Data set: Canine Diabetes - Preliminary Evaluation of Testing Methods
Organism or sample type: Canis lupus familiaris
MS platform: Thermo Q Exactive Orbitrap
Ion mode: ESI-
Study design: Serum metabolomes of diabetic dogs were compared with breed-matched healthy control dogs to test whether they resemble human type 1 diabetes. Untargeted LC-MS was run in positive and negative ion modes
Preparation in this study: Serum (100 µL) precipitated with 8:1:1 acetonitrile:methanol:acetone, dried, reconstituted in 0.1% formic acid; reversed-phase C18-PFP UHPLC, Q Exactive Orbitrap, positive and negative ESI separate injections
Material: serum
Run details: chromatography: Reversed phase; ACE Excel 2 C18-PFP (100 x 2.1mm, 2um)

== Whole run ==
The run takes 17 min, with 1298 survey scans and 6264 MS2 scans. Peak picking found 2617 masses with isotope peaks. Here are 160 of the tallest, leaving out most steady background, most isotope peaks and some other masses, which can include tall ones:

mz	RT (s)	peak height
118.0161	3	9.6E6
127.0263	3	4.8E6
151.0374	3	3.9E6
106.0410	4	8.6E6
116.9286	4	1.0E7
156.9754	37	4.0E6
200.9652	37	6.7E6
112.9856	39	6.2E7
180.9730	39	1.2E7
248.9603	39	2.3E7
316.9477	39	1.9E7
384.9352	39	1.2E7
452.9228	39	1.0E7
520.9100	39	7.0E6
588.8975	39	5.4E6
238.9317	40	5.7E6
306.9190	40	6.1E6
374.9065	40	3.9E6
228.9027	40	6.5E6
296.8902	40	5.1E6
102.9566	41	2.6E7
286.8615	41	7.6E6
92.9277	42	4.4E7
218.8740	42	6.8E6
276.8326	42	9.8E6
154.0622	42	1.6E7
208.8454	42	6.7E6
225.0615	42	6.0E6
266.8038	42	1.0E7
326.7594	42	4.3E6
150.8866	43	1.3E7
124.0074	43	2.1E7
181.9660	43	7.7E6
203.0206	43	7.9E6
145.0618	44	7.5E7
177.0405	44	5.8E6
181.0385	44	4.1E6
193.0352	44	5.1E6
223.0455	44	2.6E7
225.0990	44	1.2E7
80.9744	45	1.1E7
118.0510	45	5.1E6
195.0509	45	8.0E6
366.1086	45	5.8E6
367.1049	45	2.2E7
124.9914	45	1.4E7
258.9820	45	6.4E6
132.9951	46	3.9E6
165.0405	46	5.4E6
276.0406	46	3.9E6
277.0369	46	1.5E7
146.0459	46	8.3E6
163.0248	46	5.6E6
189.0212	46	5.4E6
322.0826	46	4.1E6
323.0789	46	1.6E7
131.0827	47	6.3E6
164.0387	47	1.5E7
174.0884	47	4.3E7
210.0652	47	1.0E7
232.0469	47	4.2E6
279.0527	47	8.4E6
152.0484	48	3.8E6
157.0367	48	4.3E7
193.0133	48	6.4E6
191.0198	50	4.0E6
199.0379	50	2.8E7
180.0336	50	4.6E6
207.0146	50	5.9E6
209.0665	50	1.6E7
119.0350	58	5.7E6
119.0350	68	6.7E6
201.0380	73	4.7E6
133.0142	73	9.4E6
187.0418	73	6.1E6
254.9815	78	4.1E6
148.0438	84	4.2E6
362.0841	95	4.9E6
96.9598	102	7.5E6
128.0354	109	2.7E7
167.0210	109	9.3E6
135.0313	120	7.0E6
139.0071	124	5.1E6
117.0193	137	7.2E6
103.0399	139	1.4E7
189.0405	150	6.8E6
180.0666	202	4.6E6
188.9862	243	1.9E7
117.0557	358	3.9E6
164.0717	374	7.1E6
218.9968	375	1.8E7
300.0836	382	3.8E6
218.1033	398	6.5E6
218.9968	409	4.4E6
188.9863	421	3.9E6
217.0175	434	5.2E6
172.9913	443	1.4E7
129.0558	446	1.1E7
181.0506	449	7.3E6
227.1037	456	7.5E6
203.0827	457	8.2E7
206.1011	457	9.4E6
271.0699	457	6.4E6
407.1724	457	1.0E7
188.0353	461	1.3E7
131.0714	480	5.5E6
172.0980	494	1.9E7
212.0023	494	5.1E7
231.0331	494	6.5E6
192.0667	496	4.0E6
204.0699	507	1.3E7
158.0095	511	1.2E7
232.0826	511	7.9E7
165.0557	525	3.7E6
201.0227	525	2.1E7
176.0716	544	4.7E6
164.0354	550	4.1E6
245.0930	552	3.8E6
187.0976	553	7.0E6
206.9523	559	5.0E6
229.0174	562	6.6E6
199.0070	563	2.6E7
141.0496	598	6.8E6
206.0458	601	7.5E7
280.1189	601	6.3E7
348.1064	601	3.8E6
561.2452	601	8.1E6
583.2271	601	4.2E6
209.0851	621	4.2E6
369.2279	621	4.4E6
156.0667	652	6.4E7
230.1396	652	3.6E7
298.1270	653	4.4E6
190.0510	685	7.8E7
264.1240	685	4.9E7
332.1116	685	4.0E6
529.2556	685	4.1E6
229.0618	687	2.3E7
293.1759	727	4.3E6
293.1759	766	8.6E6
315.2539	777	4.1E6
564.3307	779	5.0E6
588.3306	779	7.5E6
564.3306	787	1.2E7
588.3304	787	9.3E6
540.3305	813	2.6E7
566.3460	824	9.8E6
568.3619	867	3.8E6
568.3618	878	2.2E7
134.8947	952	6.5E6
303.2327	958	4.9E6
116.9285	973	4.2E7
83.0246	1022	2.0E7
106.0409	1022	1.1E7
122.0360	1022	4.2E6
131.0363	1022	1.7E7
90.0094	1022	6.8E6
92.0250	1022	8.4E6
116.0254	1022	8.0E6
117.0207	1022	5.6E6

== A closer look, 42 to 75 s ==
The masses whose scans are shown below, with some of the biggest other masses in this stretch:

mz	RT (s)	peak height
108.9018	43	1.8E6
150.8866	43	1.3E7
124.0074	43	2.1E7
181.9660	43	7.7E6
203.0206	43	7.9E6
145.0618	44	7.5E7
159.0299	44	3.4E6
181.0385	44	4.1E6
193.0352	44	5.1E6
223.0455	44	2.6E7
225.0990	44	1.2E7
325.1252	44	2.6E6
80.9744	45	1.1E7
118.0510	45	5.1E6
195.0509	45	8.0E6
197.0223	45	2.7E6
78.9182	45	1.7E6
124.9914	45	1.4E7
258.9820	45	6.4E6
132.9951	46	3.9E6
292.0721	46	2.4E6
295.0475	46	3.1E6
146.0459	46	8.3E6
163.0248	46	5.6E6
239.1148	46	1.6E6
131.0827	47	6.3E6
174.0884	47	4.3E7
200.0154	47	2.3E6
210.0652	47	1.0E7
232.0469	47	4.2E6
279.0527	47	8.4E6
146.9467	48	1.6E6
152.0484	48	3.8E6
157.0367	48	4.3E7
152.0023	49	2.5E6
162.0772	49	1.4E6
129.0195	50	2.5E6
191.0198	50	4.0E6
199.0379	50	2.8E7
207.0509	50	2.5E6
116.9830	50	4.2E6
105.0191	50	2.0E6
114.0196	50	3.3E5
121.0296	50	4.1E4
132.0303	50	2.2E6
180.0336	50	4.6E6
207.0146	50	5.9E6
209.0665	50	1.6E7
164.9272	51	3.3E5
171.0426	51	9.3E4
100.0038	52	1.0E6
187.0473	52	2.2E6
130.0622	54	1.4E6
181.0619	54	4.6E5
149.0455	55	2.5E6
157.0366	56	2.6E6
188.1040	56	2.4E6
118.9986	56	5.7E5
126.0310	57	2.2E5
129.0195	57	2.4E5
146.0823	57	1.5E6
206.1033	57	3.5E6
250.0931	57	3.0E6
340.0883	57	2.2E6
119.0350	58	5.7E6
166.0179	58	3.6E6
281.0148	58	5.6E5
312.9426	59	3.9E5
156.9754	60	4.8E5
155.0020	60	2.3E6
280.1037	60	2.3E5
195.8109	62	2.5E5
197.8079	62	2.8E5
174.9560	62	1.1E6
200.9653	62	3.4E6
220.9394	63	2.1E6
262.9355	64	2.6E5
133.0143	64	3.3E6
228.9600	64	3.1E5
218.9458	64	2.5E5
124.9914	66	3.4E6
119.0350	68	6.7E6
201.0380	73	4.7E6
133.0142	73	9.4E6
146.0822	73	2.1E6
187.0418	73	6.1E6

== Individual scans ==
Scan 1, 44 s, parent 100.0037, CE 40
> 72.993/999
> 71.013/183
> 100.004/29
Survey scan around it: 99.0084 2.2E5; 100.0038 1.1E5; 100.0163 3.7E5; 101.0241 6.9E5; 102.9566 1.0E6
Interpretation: C3H2NO3-; most likely C3H3NO3 as [M-H]-. No structure assigned. A better scan would help confirm this. Confidence 0.72. The spectrum may be mixed.
Fragment ions:
- 72.993 C2HO3-
- 100.004 C3H2NO3- precursor
Structure candidates for C3H3NO3 [M-H]-, most likely first:
- 2-cyano-2-hydroxyacetic acid, N#CC(O)C(=O)O (in silico), p=11%
- 4-hydroxy-2H-1,2-oxazol-5-one, O=c1o[nH]cc1O, p=3%
- other, p=86%

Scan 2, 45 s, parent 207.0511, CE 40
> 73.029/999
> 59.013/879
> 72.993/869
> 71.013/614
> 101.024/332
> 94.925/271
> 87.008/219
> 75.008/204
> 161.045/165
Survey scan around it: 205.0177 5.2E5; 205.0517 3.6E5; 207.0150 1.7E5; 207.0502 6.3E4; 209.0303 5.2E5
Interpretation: Composition C7H11O7-; not identified further. Confidence 1.00.
Fragment ions:
- 59.013 C2H3O2-
- 71.013 C3H3O2-
- 72.993 C2HO3-
- 73.029 C3H5O2-
- 75.008 C2H3O3-
- 87.008 C3H3O3-
- 101.024 C4H5O3-
- 161.045 C6H9O5-

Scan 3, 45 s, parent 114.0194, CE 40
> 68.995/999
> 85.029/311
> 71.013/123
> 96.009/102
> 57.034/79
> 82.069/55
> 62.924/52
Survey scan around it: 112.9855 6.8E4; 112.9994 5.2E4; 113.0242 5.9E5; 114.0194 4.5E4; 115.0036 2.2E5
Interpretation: Tentative composition C4H4NO3-. Some main peaks are unassigned, so the spectrum may be mixed.

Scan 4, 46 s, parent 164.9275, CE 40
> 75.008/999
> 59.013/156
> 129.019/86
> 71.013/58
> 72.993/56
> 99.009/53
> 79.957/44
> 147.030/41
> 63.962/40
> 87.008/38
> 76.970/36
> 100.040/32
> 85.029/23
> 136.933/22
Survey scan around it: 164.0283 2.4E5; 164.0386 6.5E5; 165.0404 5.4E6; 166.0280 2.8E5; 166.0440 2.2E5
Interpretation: Likely inorganic or metal-containing ion. A better scan would help confirm this. Confidence 0.67. The spectrum may be mixed.

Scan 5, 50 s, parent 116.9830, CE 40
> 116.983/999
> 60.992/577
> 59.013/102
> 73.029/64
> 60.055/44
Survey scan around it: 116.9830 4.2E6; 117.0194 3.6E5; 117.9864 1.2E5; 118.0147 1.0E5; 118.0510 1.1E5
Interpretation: C3HO5-; most likely C3H2O5 as [M-H]-. No structure assigned. Confidence 0.98.
Fragment ions:
- 60.992 CHO3-
- 116.983 C3HO5- precursor
Structure candidates for C3H2O5 [M-H]-, most likely first:
- O=C1OC(=O)C(O)O1 (in silico), p=15%
- carboxy 2-oxoacetate, O=CC(=O)OC(=O)O, p=12%
- other, p=73%

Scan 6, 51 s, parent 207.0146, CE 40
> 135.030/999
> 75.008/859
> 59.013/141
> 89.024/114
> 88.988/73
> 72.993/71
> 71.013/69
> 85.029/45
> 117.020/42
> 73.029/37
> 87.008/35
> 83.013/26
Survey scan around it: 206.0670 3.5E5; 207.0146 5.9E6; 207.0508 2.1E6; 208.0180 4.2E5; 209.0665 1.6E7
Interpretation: C6H7O8-; most likely C6H8O8 as [M-H]-. No structure assigned. Confidence 0.99.
Fragment ions:
- 59.013 C2H3O2-
- 71.013 C3H3O2-
- 72.993 C2HO3-
- 75.008 C2H3O3-
- 85.029 C4H5O2-
- 88.988 C2HO4-
- 89.024 C3H5O3-
- 117.020 C4H5O4-
- 135.030 C4H7O5-
Structure candidates for C6H8O8 [M-H]-, most likely first:
- 3,4-dihydroxy-2-oxalooxybutanoic acid, O=C(O)C(=O)OC(C(=O)O)C(O)CO, p=37%
- 2,3-dihydroxy-4-oxalooxybutanoic acid, O=C(O)C(=O)OCC(O)C(O)C(=O)O (in silico), p=7%
- 2,4-dihydroxy-3-oxalooxybutanoic acid, O=C(O)C(=O)OC(CO)C(O)C(=O)O (in silico), p=3%
- other, p=53%

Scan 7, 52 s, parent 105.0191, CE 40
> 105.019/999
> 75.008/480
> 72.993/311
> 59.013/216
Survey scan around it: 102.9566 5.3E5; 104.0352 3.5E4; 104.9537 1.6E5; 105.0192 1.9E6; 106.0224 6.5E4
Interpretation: Composition C3H5O4-; not identified further. Confidence 1.00.
Fragment ions:
- 59.013 C2H3O2-
- 72.993 C2HO3-
- 75.008 C2H3O3-
- 105.019 C3H5O4- precursor

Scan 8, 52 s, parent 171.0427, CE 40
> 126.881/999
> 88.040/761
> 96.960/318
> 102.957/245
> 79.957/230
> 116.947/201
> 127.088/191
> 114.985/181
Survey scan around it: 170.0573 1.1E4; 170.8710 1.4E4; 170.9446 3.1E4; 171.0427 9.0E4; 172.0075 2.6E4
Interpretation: Formula: undetermined. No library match.

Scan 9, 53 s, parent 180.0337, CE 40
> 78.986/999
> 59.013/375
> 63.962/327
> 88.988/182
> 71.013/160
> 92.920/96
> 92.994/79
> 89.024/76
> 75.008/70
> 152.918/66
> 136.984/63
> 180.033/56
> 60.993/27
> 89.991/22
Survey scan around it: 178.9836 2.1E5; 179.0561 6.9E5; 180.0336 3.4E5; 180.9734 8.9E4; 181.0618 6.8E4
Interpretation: C5H10NO4S-; most likely C5H11NO4S as [M-H]-. No structure assigned. Confidence 0.98.
Fragment ions:
- 59.013 C2H3O2-
- 71.013 C3H3O2-
- 75.008 C2H3O3-
- 78.986 CH3O2S-
- 88.988 C2HO4-
- 89.024 C3H5O3-
- 180.033 C5H10NO4S- precursor
Structure candidates for C5H11NO4S [M-H]-, most likely first:
- methionine sulfone, CS(=O)(=O)CCC(N)C(=O)O, p=29%
- other, p=71%

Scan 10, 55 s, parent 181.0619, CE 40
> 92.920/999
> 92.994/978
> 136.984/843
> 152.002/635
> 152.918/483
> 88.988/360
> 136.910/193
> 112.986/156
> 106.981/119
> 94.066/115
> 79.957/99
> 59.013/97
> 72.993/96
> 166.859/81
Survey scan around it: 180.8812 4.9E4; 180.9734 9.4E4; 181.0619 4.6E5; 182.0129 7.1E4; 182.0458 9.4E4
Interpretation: Formula: undetermined. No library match.

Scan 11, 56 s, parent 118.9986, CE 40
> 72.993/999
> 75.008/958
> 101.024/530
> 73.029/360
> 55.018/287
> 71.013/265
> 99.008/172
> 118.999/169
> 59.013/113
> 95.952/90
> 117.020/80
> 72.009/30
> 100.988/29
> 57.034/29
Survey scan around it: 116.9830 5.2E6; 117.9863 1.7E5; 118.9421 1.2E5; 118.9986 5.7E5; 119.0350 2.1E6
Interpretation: Composition C3H3O5-; not identified further. Confidence 1.00.
Fragment ions:
- 72.993 C2HO3-
- 75.008 C2H3O3-
- 118.999 C3H3O5- precursor

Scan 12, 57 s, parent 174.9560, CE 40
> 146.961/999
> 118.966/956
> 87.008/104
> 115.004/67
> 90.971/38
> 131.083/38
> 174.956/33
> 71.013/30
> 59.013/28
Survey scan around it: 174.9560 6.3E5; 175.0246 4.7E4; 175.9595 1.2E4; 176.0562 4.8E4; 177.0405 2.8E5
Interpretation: Probably not a sample metabolite as such: calcium adduct ion, CaC3H3O6-. Confidence 0.89.

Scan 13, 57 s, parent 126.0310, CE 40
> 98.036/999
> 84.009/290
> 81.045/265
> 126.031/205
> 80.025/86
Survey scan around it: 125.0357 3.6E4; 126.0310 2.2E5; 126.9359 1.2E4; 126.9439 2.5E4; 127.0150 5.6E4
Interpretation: Composition C4H4N3O2-; not identified further. Confidence 1.00.
Fragment ions:
- 80.025 C3H2N3-
- 84.009 C3H2NO2-
- 98.036 C3H4N3O-
- 126.031 C4H4N3O2- precursor

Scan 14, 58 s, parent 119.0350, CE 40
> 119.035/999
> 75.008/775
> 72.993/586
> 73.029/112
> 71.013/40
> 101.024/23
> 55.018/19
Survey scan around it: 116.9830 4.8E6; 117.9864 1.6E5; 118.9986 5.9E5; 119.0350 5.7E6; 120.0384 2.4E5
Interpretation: Composition C4H7O4-; not identified further. Confidence 1.00.
Fragment ions:
- 71.013 C3H3O2-
- 72.993 C2HO3-
- 73.029 C3H5O2-
- 75.008 C2H3O3-
- 119.035 C4H7O4- precursor

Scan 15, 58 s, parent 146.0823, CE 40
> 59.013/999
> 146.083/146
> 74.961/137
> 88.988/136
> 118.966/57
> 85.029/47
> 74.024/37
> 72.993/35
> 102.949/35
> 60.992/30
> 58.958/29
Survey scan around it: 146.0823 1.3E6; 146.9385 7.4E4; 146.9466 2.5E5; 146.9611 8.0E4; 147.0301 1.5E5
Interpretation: C6H12NO3-; most likely C6H13NO3 as [M-H]-. No structure assigned. Confidence 0.71.
Fragment ions:
- 59.013 C2H3O2-
- 85.029 C4H5O2-
- 146.083 C6H12NO3- precursor

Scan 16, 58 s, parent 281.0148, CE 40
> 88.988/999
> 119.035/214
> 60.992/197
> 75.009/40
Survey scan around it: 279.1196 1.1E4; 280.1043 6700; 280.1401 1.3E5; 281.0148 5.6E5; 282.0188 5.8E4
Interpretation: Level 4: C8H10O11 | [M-H]-.
Fragment ions:
- 60.992 CHO3-
- 75.009 C2H3O3-
- 88.988 C2HO4-
- 119.035 C4H7O4-

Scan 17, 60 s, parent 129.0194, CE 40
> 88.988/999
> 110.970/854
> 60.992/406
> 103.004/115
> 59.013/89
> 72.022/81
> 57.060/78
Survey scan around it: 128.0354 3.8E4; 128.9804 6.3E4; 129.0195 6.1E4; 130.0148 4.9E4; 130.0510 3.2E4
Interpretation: Tentative composition C5H5O4-. Confidence 0.58. The spectrum may be mixed.
Fragment ions:
- 59.013 C2H3O2-
- 60.992 CHO3-
- 88.988 C2HO4-
- 103.004 C3H3O4-

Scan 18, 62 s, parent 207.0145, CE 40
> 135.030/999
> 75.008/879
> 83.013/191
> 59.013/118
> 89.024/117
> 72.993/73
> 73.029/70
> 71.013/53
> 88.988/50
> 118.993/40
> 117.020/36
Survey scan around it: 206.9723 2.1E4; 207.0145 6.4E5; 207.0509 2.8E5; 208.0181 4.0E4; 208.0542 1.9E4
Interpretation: C6H7O8-; most likely C6H8O8 as [M-H]-. No structure assigned. Confidence 0.99.
Fragment ions:
- 59.013 C2H3O2-
- 71.013 C3H3O2-
- 72.993 C2HO3-
- 73.029 C3H5O2-
- 75.008 C2H3O3-
- 83.013 C4H3O2-
- 88.988 C2HO4-
- 89.024 C3H5O3-
- 135.030 C4H7O5-
Structure candidates for C6H8O8 [M-H]-, most likely first:
- 3,4-dihydroxy-2-oxalooxybutanoic acid, O=C(O)C(=O)OC(C(=O)O)C(O)CO, p=37%
- 2,3-dihydroxy-4-oxalooxybutanoic acid, O=C(O)C(=O)OCC(O)C(O)C(=O)O (in silico), p=7%
- 2,4-dihydroxy-3-oxalooxybutanoic acid, O=C(O)C(=O)OC(CO)C(O)C(=O)O (in silico), p=3%
- other, p=53%

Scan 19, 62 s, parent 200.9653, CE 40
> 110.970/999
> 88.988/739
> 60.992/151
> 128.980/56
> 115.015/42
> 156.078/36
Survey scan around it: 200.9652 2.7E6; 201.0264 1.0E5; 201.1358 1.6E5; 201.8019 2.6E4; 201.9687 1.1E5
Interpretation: Likely inorganic or metal-containing ion. Confidence 0.80.

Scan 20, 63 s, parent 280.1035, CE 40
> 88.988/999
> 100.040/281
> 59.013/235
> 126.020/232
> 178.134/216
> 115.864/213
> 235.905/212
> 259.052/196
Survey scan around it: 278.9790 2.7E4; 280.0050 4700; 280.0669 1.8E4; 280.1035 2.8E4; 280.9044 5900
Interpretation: Mass differences fit C6H12O6 to 100.040. Formula candidates: C10H18NO8- 0.75. Under C10H18NO8-: assigned product ions: 126.020 C5H4NO3-, 100.040 C4H6NO2-, 88.988 C2HO4-, 59.013 C2H3O2-. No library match.

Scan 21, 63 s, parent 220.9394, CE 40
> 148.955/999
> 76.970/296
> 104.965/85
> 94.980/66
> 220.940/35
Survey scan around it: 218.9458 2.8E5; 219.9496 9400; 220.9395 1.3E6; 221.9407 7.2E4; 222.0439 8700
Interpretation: Likely inorganic or metal-containing ion. Confidence 0.80.

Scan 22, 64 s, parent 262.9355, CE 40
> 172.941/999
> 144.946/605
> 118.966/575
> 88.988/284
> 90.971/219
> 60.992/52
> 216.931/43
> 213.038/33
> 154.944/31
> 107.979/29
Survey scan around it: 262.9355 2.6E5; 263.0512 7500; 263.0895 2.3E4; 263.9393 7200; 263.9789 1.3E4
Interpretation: Likely inorganic or metal-containing ion. Confidence 0.80.

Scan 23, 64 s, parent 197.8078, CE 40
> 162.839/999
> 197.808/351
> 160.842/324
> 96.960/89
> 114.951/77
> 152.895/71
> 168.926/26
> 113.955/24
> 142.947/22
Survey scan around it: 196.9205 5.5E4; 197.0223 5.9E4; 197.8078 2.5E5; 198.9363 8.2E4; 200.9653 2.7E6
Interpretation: Likely inorganic or metal-containing ion. A better scan would help confirm this. Confidence 0.72.

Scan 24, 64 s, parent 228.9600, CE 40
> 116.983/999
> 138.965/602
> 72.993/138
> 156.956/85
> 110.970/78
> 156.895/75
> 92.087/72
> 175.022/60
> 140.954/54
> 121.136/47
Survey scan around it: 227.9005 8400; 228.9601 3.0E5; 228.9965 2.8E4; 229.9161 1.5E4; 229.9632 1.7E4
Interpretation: Likely inorganic or metal-containing ion. Confidence 0.80.

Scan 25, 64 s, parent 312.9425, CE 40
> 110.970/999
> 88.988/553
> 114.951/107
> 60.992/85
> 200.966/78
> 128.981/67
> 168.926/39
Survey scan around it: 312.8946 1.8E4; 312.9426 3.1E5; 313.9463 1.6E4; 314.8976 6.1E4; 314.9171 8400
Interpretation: Likely inorganic or metal-containing ion. Confidence 0.80.

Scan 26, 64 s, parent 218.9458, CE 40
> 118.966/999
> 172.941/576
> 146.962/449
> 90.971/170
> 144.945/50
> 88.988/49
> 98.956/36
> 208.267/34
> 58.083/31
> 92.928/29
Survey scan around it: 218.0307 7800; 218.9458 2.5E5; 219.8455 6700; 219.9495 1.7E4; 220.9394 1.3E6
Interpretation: Likely inorganic or metal-containing ion. Confidence 0.80.

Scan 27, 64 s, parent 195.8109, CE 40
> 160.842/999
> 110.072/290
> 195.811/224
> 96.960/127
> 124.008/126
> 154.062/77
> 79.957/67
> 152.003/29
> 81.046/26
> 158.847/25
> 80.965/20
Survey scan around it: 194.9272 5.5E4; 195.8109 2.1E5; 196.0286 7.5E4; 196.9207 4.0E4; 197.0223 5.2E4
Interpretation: Likely inorganic or metal-containing ion. Confidence 0.80.

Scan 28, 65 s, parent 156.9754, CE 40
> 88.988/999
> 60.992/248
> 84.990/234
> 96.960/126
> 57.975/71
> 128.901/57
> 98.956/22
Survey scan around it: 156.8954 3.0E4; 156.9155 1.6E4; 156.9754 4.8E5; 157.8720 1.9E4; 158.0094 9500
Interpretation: Probably not a sample metabolite as such: magnesium adduct ion, MgC5H2O3Na-. Confidence 0.51.

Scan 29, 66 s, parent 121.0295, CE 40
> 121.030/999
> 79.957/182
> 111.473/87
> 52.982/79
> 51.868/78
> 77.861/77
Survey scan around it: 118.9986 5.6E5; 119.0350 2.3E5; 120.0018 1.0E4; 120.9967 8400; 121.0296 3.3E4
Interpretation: Tentative composition C7H5O2-. May be an in-source fragment.

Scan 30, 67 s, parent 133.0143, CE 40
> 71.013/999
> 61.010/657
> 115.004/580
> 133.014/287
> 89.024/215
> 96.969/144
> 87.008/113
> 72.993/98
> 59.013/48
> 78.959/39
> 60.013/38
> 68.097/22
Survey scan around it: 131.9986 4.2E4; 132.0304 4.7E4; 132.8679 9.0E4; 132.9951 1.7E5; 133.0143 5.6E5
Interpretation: Composition C4H5O5-; not identified further. Confidence 1.00.
Fragment ions:
- 59.013 C2H3O2-
- 71.013 C3H3O2-
- 72.993 C2HO3-
- 87.008 C3H3O3-
- 89.024 C3H5O3-
- 115.004 C4H3O4-
- 133.014 C4H5O5- precursor

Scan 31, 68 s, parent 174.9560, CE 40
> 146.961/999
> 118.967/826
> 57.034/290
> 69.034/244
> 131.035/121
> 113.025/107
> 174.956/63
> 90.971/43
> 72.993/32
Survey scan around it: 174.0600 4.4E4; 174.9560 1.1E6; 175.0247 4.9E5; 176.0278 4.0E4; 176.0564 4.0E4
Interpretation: Probably not a sample metabolite as such: calcium adduct ion, CaC3H3O6-. Confidence 0.89.

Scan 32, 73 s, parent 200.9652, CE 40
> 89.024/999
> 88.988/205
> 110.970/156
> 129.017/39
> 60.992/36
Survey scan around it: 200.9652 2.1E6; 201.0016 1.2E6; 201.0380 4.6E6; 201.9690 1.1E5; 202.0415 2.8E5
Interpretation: Likely inorganic or metal-containing ion. A better scan would help confirm this. Confidence 0.78. The spectrum may be mixed.

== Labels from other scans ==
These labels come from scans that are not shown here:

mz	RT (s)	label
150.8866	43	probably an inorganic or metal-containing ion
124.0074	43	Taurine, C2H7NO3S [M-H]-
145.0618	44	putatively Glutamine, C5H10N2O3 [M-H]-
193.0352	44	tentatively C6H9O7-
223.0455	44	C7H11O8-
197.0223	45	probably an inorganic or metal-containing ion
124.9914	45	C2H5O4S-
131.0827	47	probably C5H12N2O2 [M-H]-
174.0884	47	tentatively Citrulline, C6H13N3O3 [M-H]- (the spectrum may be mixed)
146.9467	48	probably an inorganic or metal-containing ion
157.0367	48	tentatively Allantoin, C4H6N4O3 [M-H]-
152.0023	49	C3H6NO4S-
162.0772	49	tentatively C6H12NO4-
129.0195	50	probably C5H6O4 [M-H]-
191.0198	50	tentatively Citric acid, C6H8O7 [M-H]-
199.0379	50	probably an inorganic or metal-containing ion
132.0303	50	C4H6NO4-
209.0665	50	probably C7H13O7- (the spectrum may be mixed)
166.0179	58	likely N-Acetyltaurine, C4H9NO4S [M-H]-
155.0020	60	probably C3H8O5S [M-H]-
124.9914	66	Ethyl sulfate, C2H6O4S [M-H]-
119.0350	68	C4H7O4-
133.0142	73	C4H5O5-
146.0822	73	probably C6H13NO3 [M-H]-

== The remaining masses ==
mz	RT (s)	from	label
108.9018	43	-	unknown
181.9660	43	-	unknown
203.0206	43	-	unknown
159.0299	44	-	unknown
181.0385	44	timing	probably [M+Cl]- of the molecule that gives 145.0618 (putatively Glutamine)
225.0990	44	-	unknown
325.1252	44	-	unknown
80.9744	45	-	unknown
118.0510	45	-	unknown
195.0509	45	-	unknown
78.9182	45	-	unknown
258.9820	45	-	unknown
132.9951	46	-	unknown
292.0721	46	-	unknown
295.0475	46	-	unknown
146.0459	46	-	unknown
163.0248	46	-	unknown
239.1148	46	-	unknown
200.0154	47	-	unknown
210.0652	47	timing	probably [M+Cl]- of the molecule that gives 174.0884 (tentatively Citrulline)
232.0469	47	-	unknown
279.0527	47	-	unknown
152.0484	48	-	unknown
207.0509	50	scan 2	C7H11O7-
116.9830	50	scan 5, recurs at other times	probably C3H2O5 [M-H]- (perhaps background, or a peak's tail)
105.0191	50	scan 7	C3H5O4-
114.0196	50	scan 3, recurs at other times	tentatively C4H4NO3- (the spectrum may be mixed) (perhaps background, or a peak's tail)
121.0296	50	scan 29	tentatively C7H5O2-
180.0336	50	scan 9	probably C5H11NO4S [M-H]-
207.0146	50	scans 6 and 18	probably C6H8O8 [M-H]-
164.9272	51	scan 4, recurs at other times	probably an inorganic or metal-containing ion (perhaps background, or a peak's tail)
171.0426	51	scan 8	unknown
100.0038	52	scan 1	probably C3H3NO3 [M-H]- (the spectrum may be mixed)
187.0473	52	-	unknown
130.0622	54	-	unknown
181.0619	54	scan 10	unknown
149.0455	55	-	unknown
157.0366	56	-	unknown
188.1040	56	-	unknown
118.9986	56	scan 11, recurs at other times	C3H3O5- (perhaps background, or a peak's tail)
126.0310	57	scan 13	C4H4N3O2-
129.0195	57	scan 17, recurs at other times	tentatively C5H5O4- (the spectrum may be mixed) (perhaps background, or a peak's tail)
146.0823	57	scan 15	probably C6H13NO3 [M-H]-
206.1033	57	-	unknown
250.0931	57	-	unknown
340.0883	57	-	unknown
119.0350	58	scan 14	C4H7O4-
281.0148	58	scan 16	probably C8H10O11 [M-H]-
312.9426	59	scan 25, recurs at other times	probably an inorganic or metal-containing ion (perhaps background, or a peak's tail)
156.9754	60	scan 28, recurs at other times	probably a magnesium adduct ion (perhaps background, or a peak's tail)
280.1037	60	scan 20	unknown
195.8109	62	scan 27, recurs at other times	probably an inorganic or metal-containing ion (perhaps background, or a peak's tail)
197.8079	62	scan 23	probably an inorganic or metal-containing ion
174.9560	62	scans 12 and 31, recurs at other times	probably a calcium adduct ion (perhaps background, or a peak's tail)
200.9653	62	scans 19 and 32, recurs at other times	probably an inorganic or metal-containing ion (perhaps background, or a peak's tail)
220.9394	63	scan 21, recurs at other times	probably an inorganic or metal-containing ion (perhaps background, or a peak's tail)
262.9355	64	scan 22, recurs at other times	probably an inorganic or metal-containing ion (perhaps background, or a peak's tail)
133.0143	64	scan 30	C4H5O5-
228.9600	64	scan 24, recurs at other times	probably an inorganic or metal-containing ion (perhaps background, or a peak's tail)
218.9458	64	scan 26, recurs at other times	probably an inorganic or metal-containing ion (perhaps background, or a peak's tail)
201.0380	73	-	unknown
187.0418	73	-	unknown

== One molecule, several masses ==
- At 44 s, 2 masses probably come from one molecule, putatively Glutamine (C5H10N2O3): 145.0618 [M-H]- and 181.0385 [M+Cl]-.
- At 47 s, 2 masses probably come from one molecule, tentatively Citrulline (C6H13N3O3): 174.0884 [M-H]- and 210.0652 [M+Cl]-.